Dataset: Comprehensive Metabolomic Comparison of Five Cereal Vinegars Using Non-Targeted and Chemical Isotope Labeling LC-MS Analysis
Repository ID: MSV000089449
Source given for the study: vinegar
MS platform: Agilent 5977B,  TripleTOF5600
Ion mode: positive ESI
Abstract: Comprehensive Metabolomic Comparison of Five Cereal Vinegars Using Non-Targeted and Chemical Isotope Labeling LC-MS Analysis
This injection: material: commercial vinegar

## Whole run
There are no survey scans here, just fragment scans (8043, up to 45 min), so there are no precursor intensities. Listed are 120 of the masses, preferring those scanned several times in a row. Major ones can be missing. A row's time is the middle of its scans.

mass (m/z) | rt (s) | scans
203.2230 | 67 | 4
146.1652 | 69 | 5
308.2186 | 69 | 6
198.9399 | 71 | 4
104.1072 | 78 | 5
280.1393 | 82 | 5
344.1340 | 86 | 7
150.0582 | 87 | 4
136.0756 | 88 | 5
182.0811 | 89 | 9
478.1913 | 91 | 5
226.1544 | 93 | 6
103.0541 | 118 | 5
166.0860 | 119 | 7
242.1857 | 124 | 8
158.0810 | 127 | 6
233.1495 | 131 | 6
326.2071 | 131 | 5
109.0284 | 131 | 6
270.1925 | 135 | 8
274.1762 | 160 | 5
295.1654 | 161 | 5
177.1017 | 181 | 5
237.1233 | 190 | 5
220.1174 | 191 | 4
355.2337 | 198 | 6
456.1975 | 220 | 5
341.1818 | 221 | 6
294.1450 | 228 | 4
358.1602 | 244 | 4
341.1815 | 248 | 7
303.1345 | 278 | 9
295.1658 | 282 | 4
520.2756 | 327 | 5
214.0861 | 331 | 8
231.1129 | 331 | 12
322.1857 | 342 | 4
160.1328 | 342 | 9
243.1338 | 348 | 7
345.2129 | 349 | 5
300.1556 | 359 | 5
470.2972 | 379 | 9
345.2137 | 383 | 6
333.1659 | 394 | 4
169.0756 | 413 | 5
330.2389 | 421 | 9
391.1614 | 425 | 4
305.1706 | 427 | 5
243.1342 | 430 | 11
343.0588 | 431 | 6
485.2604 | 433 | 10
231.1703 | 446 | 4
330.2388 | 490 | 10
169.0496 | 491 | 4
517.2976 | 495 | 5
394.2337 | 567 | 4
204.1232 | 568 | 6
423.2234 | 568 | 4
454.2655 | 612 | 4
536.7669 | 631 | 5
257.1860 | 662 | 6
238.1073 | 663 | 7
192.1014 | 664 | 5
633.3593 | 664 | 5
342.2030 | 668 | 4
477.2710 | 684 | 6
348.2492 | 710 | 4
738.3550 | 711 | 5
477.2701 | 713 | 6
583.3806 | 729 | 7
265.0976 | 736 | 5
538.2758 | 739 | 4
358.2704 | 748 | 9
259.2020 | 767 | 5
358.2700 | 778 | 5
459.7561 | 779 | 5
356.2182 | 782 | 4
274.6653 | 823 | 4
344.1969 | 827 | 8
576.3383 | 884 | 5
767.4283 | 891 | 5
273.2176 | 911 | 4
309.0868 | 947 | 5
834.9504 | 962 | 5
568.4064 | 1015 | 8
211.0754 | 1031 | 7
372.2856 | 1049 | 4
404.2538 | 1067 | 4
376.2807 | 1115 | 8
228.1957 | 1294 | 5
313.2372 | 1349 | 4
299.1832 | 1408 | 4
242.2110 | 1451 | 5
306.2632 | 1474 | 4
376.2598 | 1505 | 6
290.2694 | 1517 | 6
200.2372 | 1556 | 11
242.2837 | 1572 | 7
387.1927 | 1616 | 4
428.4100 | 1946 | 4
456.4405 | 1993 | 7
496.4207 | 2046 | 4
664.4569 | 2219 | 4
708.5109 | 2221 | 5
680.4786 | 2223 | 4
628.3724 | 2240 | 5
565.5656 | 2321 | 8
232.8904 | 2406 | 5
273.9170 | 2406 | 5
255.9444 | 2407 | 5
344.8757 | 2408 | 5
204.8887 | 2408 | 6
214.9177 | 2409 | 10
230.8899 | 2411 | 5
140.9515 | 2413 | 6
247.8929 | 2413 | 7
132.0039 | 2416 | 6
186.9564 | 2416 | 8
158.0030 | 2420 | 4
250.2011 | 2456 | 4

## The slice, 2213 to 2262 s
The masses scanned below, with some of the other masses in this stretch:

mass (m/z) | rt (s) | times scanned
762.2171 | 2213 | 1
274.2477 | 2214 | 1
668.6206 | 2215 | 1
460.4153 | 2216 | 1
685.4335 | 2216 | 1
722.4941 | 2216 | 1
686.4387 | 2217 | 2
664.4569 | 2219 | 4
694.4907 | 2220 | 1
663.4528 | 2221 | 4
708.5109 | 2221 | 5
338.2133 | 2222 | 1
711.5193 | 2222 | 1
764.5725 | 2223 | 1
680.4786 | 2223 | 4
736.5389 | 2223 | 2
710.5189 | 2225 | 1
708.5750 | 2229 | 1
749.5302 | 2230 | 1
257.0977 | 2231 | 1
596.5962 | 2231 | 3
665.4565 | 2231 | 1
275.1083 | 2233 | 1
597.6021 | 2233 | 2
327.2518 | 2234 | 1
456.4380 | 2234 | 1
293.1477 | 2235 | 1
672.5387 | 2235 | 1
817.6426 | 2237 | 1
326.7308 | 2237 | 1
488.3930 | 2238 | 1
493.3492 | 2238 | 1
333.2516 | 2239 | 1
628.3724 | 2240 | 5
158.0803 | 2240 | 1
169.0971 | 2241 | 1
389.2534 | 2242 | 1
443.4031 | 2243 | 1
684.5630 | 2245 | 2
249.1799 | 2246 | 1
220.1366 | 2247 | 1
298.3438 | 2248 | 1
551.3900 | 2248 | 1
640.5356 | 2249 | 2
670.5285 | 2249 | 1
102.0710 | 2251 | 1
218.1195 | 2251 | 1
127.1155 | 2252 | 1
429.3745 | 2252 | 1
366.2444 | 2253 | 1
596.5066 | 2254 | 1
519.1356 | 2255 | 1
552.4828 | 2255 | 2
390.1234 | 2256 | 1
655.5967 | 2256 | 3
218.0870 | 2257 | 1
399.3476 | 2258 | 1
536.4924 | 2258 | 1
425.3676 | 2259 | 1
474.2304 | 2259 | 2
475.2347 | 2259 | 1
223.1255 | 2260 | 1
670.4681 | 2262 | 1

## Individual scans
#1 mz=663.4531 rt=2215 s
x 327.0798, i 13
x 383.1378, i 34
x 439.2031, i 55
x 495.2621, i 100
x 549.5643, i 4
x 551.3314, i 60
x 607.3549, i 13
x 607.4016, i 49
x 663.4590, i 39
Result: Ion formula probably C42H64O4P+. Another ion of the same compound would help confirm this.

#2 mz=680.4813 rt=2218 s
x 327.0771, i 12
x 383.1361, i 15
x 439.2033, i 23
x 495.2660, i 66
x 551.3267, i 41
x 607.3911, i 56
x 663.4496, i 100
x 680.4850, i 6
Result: Ion formula C42H67NO4P+; adduct and structure open. Class: Organic phosphoric acids and derivatives.
Peak formulas, by exact mass: 327.0771 C18H16O4P+ | 439.2033 C26H32O4P+ | 495.2660 C30H40O4P+ | 551.3267 C34H48O4P+ | 607.3911 C38H56O4P+ | 680.4850 precursor

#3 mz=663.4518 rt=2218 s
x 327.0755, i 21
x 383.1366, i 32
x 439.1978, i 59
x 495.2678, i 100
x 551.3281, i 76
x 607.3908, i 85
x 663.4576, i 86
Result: [M+H]+ of Tris(2,4-di-tert-butylphenyl)phosphate (C42H63O4P); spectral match. CC(C)(C)c1ccc(OP(=O)(Oc2ccc(C(C)(C)C)cc2C(C)(C)C)Oc2ccc(C(C)(C)C)cc2C(C)(C)C)c(C(C)(C)C)c1. Compound class: Organic acids and derivatives > Organic phosphoric acids and derivatives.
Peak formulas, by exact mass: 495.2678 C30H40O4P+ | 551.3281 C34H48O4P+ | 607.3908 C38H56O4P+ | 663.4576 precursor

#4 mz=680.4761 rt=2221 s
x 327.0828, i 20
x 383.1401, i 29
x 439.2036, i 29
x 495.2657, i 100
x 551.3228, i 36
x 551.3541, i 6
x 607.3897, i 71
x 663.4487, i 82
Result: Comes out with scan 3, and together they fit one molecule, C42H63O4P, as [M+H]+ there and [M+NH4]+ here. [M+NH4]+ of C42H63O4P, probably Tris(2,4-di-tert-butylphenyl)phosphate, CC(C)(C)c1ccc(OP(=O)(Oc2ccc(C(C)(C)C)cc2C(C)(C)C)Oc2ccc(C(C)(C)C)cc2C(C)(C)C)c(C(C)(C)C)c1. Class: Organic phosphoric acids and derivatives.
Peak formulas, by exact mass: 383.1401 C22H24O4P+ | 439.2036 C26H32O4P+ | 495.2657 C30H40O4P+ | 607.3897 C38H56O4P+
Possible structures for C42H63O4P [M+NH4]+ (probability): 83% Tris(2,4-di-tert-butylphenyl)phosphate, CC(C)(C)c1ccc(OP(=O)(Oc2ccc(C(C)(C)C)cc2C(C)(C)C)Oc2ccc(C(C)(C)C)cc2C(C)(C)C)c(C(C)(C)C)c1 | 17% something else

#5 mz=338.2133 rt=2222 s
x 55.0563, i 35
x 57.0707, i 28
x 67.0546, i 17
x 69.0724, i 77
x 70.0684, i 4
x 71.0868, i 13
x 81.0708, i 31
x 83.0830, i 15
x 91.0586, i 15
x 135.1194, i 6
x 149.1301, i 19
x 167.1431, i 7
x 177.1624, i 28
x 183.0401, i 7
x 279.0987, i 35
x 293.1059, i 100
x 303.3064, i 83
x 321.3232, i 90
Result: Low-mass fragments fit 81.0708 C6H9+, 67.0546 C5H7+, 57.0707 C4H9+. No confident formula. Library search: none.

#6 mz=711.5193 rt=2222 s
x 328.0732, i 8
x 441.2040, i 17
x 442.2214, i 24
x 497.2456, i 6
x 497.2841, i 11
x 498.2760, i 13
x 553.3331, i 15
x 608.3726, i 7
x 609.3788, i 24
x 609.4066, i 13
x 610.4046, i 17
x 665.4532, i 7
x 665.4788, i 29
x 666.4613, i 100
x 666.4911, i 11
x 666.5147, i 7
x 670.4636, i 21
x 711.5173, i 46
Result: Neutral losses: C2H7N to 666.4613, C2H6O to 665.4788. No confident formula. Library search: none.

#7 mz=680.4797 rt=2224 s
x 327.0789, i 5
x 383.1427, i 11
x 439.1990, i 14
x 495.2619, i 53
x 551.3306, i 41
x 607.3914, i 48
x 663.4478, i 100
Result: Comes out with scan 3, and together they fit one molecule, C42H63O4P, as [M+H]+ there and [M+NH4]+ here. The ion is then C42H67NO4P+.

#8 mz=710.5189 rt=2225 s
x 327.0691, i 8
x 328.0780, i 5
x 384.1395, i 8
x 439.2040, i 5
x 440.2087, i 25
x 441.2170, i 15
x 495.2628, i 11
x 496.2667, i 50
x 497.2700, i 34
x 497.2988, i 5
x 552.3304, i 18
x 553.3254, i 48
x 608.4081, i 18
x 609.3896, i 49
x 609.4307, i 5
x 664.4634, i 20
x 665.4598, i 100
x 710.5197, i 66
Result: Formula candidates: C40H72NO9+ 0.38. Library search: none.

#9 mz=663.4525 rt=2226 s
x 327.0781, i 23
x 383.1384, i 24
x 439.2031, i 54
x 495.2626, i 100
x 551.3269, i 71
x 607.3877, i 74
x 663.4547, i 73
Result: Ion formula probably C42H64O4P+. Another ion of the same compound would help confirm this.

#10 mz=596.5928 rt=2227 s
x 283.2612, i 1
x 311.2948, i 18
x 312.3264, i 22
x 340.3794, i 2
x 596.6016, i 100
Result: Ion formula C38H78NO3+; adduct and structure open. Class: Fatty Acyls.
Peak formulas, by exact mass: 311.2948 C20H39O2+ | 312.3264 C20H42NO+ | 596.6016 precursor

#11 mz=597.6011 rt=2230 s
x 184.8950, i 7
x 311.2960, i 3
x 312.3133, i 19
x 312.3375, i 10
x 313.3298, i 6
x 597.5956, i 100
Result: Ion formula C38H78NO3+; adduct and structure open. What was isolated is the M+1 isotope of that ion.

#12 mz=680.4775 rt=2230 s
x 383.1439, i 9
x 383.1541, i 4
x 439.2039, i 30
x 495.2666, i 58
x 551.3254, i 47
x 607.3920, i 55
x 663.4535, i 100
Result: Comes out with scan 3, and the two masses fit one molecule, C42H63O4P, as [M+H]+ there and [M+NH4]+ here. [M+NH4]+ of C42H63O4P, probably Tris(2,4-di-tert-butylphenyl)phosphate, CC(C)(C)c1ccc(OP(=O)(Oc2ccc(C(C)(C)C)cc2C(C)(C)C)Oc2ccc(C(C)(C)C)cc2C(C)(C)C)c(C(C)(C)C)c1. Class: Organic phosphoric acids and derivatives.
Peak formulas, by exact mass: 439.2039 C26H32O4P+ | 495.2666 C30H40O4P+ | 607.3920 C38H56O4P+ | 663.4535 C42H64O4P+
Possible structures for C42H63O4P [M+NH4]+ (probability): 73% Tris(2,4-di-tert-butylphenyl)phosphate, CC(C)(C)c1ccc(OP(=O)(Oc2ccc(C(C)(C)C)cc2C(C)(C)C)Oc2ccc(C(C)(C)C)cc2C(C)(C)C)c(C(C)(C)C)c1 | 4% tris(3,5-ditert-butylphenyl) phosphate, CC(C)(C)c1cc(OP(=O)(Oc2cc(C(C)(C)C)cc(C(C)(C)C)c2)Oc2cc(C(C)(C)C)cc(C(C)(C)C)c2)cc(C(C)(C)C)c1 | 23% something else

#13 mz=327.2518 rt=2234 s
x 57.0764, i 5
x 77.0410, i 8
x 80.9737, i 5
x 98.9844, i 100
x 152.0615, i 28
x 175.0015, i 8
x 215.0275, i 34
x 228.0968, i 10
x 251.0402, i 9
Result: Ion formula probably C19H35O4+. The call may need more than this one scan. Much of the strong signal is not assigned to this ion.

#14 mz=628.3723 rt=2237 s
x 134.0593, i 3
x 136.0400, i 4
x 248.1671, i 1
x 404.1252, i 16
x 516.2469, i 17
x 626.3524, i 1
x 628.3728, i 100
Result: Bemotrizinol, C38H49N3O5, [M+H]+, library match (level 2). SMILES CCCCC(CC)COc1ccc(-c2nc(-c3ccc(OC)cc3)nc(-c3ccc(OCC(CC)CCCC)cc3O)n2)c(O)c1. Belongs to Benzenoids / Phenol ethers.
Peak formulas, by exact mass: 134.0593 C8H8NO+ | 136.0400 C7H6NO2+ | 404.1252 C22H18N3O5+ | 628.3728 precursor

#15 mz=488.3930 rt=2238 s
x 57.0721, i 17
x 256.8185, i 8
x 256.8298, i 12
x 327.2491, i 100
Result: Ion formula probably C27H54NO6+. Another ion of the same compound would help confirm this. Much of the strong signal is not assigned to this ion.

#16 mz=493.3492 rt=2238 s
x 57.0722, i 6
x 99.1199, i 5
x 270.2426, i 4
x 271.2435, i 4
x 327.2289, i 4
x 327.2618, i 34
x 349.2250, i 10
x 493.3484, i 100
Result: Ion formula probably C27H50NaO6+. A better scan would help confirm this.

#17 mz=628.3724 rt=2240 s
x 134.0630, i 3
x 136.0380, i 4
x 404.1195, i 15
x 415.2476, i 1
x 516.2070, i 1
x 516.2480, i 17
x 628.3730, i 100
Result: Ion formula C38H50N3O5+; adduct and structure open. A better scan would help confirm this.

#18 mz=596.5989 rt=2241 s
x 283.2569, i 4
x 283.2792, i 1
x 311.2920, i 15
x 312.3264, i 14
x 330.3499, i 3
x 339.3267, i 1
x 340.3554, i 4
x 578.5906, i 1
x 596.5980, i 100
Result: Ion formula probably C38H78NO3+. A better scan would help confirm this.

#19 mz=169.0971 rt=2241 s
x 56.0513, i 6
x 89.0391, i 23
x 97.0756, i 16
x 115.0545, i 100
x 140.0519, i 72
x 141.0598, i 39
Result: Ion formula probably C8H13N2O2+.

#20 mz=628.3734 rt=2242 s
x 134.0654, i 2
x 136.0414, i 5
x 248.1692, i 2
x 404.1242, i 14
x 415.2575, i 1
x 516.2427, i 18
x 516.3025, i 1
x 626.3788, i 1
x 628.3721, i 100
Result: Ion formula C38H50N3O5+; adduct and structure open. A better scan would help confirm this.

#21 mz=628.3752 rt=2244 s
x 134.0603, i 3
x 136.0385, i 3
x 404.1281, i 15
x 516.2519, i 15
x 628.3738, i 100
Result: Tentatively Bemotrizinol, CCCCC(CC)COc1ccc(-c2nc(-c3ccc(OC)cc3)nc(-c3ccc(OCC(CC)CCCC)cc3O)n2)c(O)c1 (C38H49N3O5, [M+H]+). Class: Phenol ethers. A better scan would help confirm this.
Peak formulas, by exact mass: 134.0603 C8H8NO+ | 516.2519 C30H34N3O5+ | 628.3738 precursor
Possible structures for C38H49N3O5 [M+H]+ (probability): 69% Bemotrizinol, CCCCC(CC)COc1ccc(-c2nc(-c3ccc(OC)cc3)nc(-c3ccc(OCC(CC)CCCC)cc3O)n2)c(O)c1 | 3% CCCCC(CC)COc1cc(O)cc(-c2nc(-c3ccc(OC)cc3)nc(-c3ccc(OCC(CC)CCCC)cc3O)n2)c1 | 3% CCC(C)CC(CC)Oc1ccc(-c2nc(-c3ccc(OC)cc3)nc(-c3ccc(OC(CC)CC(C)CC)cc3O)n2)c(O)c1 | 25% something else

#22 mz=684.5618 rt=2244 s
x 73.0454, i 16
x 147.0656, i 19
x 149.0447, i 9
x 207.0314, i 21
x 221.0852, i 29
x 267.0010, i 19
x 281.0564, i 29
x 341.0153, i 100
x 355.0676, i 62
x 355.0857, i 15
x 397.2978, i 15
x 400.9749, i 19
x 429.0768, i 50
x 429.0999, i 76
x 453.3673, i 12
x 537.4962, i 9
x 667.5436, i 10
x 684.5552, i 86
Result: Reads as siloxane background ion. A better scan would help confirm this.

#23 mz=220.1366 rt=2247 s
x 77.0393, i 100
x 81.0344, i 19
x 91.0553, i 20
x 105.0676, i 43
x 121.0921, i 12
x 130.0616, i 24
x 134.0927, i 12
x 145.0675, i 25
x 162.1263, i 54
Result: No confident formula. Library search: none.

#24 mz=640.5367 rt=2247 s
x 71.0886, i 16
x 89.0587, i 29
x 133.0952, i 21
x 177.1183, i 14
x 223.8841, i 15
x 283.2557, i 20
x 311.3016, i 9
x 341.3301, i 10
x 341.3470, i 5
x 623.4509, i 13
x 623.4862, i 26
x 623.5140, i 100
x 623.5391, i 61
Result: Ion formula probably C34H74NO9+. A better scan would help confirm this.

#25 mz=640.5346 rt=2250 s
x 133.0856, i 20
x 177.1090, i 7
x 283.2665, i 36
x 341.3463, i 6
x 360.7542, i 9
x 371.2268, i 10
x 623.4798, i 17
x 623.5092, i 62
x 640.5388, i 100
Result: [M+NH4]+ of C34H70O9; a weak lead is CCCCCCCCCCCCCCCCCCOCCOCCOCCOCCOCCOCCOCCOCCO or something close to it.
Peak formulas, by exact mass: 371.2268 C16H35O9+ | 623.5092 C34H71O9+ | 640.5388 precursor

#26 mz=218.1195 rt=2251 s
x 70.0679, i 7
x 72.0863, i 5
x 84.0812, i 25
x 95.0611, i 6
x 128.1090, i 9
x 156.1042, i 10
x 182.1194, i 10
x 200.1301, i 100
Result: Low-mass fragments fit 84.0812 C5H10N+. No confident formula. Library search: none.

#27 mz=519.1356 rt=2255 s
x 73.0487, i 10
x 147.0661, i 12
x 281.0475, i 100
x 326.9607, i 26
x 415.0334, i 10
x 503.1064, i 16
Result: Reads as siloxane background ion.

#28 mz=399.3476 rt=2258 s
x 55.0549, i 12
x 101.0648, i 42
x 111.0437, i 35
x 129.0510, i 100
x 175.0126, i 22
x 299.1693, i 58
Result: C24H47O4+; most likely C24H46O4 as [M+H]+. No structure assigned.

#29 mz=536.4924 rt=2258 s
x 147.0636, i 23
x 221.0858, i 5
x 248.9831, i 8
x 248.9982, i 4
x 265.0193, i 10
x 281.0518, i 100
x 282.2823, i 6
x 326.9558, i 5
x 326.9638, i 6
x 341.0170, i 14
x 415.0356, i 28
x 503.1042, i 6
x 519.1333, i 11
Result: Reads as siloxane background ion.

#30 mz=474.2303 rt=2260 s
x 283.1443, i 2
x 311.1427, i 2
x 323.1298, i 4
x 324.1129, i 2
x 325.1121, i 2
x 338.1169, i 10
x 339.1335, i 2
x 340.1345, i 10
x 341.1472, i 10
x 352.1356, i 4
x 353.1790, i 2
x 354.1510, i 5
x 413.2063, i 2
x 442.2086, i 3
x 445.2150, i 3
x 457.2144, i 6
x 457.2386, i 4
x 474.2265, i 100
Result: Formula candidates: C26H34ClFN3O2+ 0.10. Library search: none.

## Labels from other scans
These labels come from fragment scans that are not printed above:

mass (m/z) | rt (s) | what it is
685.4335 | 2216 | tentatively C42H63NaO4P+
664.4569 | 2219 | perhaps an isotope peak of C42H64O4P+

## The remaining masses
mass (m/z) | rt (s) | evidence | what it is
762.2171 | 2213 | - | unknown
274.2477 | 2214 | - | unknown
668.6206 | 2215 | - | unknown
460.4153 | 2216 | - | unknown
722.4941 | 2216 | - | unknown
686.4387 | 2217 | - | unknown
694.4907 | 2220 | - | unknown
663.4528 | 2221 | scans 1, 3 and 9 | putatively Tris(2,4-di-tert-butylphenyl)phosphate, C42H63O4P [M+H]+, usually a lab contaminant
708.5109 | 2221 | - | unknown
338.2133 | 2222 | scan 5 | unknown
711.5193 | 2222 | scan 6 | unknown
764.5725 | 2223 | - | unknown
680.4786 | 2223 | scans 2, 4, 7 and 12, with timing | probably [M+NH4]+ of the molecule that gives 663.4528 (putatively Tris(2,4-di-tert-butylphenyl)phosphate), usually a lab contaminant
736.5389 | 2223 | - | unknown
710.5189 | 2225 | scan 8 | unknown
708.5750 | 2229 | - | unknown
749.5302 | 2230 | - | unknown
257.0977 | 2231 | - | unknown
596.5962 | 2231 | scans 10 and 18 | C38H78NO3+
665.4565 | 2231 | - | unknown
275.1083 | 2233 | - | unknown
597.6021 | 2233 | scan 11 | perhaps an isotope peak of C38H78NO3+
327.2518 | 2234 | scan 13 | tentatively C19H35O4+ (the spectrum may be mixed)
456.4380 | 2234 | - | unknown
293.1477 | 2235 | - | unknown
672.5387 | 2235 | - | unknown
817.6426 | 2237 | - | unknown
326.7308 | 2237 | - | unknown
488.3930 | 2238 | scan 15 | tentatively C27H54NO6+ (the spectrum may be mixed)
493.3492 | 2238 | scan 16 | tentatively C27H50NaO6+
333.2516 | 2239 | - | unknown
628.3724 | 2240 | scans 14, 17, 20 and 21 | putatively Bemotrizinol, C38H49N3O5 [M+H]+, usually a lab contaminant
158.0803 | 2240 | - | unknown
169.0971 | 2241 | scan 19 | tentatively C8H13N2O2+
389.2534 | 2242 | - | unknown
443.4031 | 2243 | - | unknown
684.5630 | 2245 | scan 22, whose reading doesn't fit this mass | unknown
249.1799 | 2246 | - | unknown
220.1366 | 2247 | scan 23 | unknown
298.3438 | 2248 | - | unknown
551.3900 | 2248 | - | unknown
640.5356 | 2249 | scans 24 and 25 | tentatively CCCCCCCCCCCCCCCCCCOCCOCCOCCOCCOCCOCCOCCOCCO or an isomer, C34H70O9 [M+NH4]+, usually a lab contaminant
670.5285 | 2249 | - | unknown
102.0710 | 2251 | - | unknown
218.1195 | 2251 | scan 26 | unknown
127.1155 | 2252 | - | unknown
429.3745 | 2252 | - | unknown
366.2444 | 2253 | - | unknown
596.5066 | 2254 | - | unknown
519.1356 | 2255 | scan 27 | probably a siloxane background ion
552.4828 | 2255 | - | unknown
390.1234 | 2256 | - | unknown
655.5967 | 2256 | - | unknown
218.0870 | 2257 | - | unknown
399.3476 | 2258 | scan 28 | probably C24H46O4 [M+H]+
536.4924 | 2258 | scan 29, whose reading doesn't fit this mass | unknown
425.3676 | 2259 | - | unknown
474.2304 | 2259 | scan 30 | unknown
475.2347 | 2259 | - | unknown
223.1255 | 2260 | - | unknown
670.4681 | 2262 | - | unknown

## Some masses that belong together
- At 2221 s, 2 masses probably come from one molecule, putatively Tris(2,4-di-tert-butylphenyl)phosphate (C42H63O4P), usually a lab contaminant: 663.4528 [M+H]+ and 680.4786 [M+NH4]+.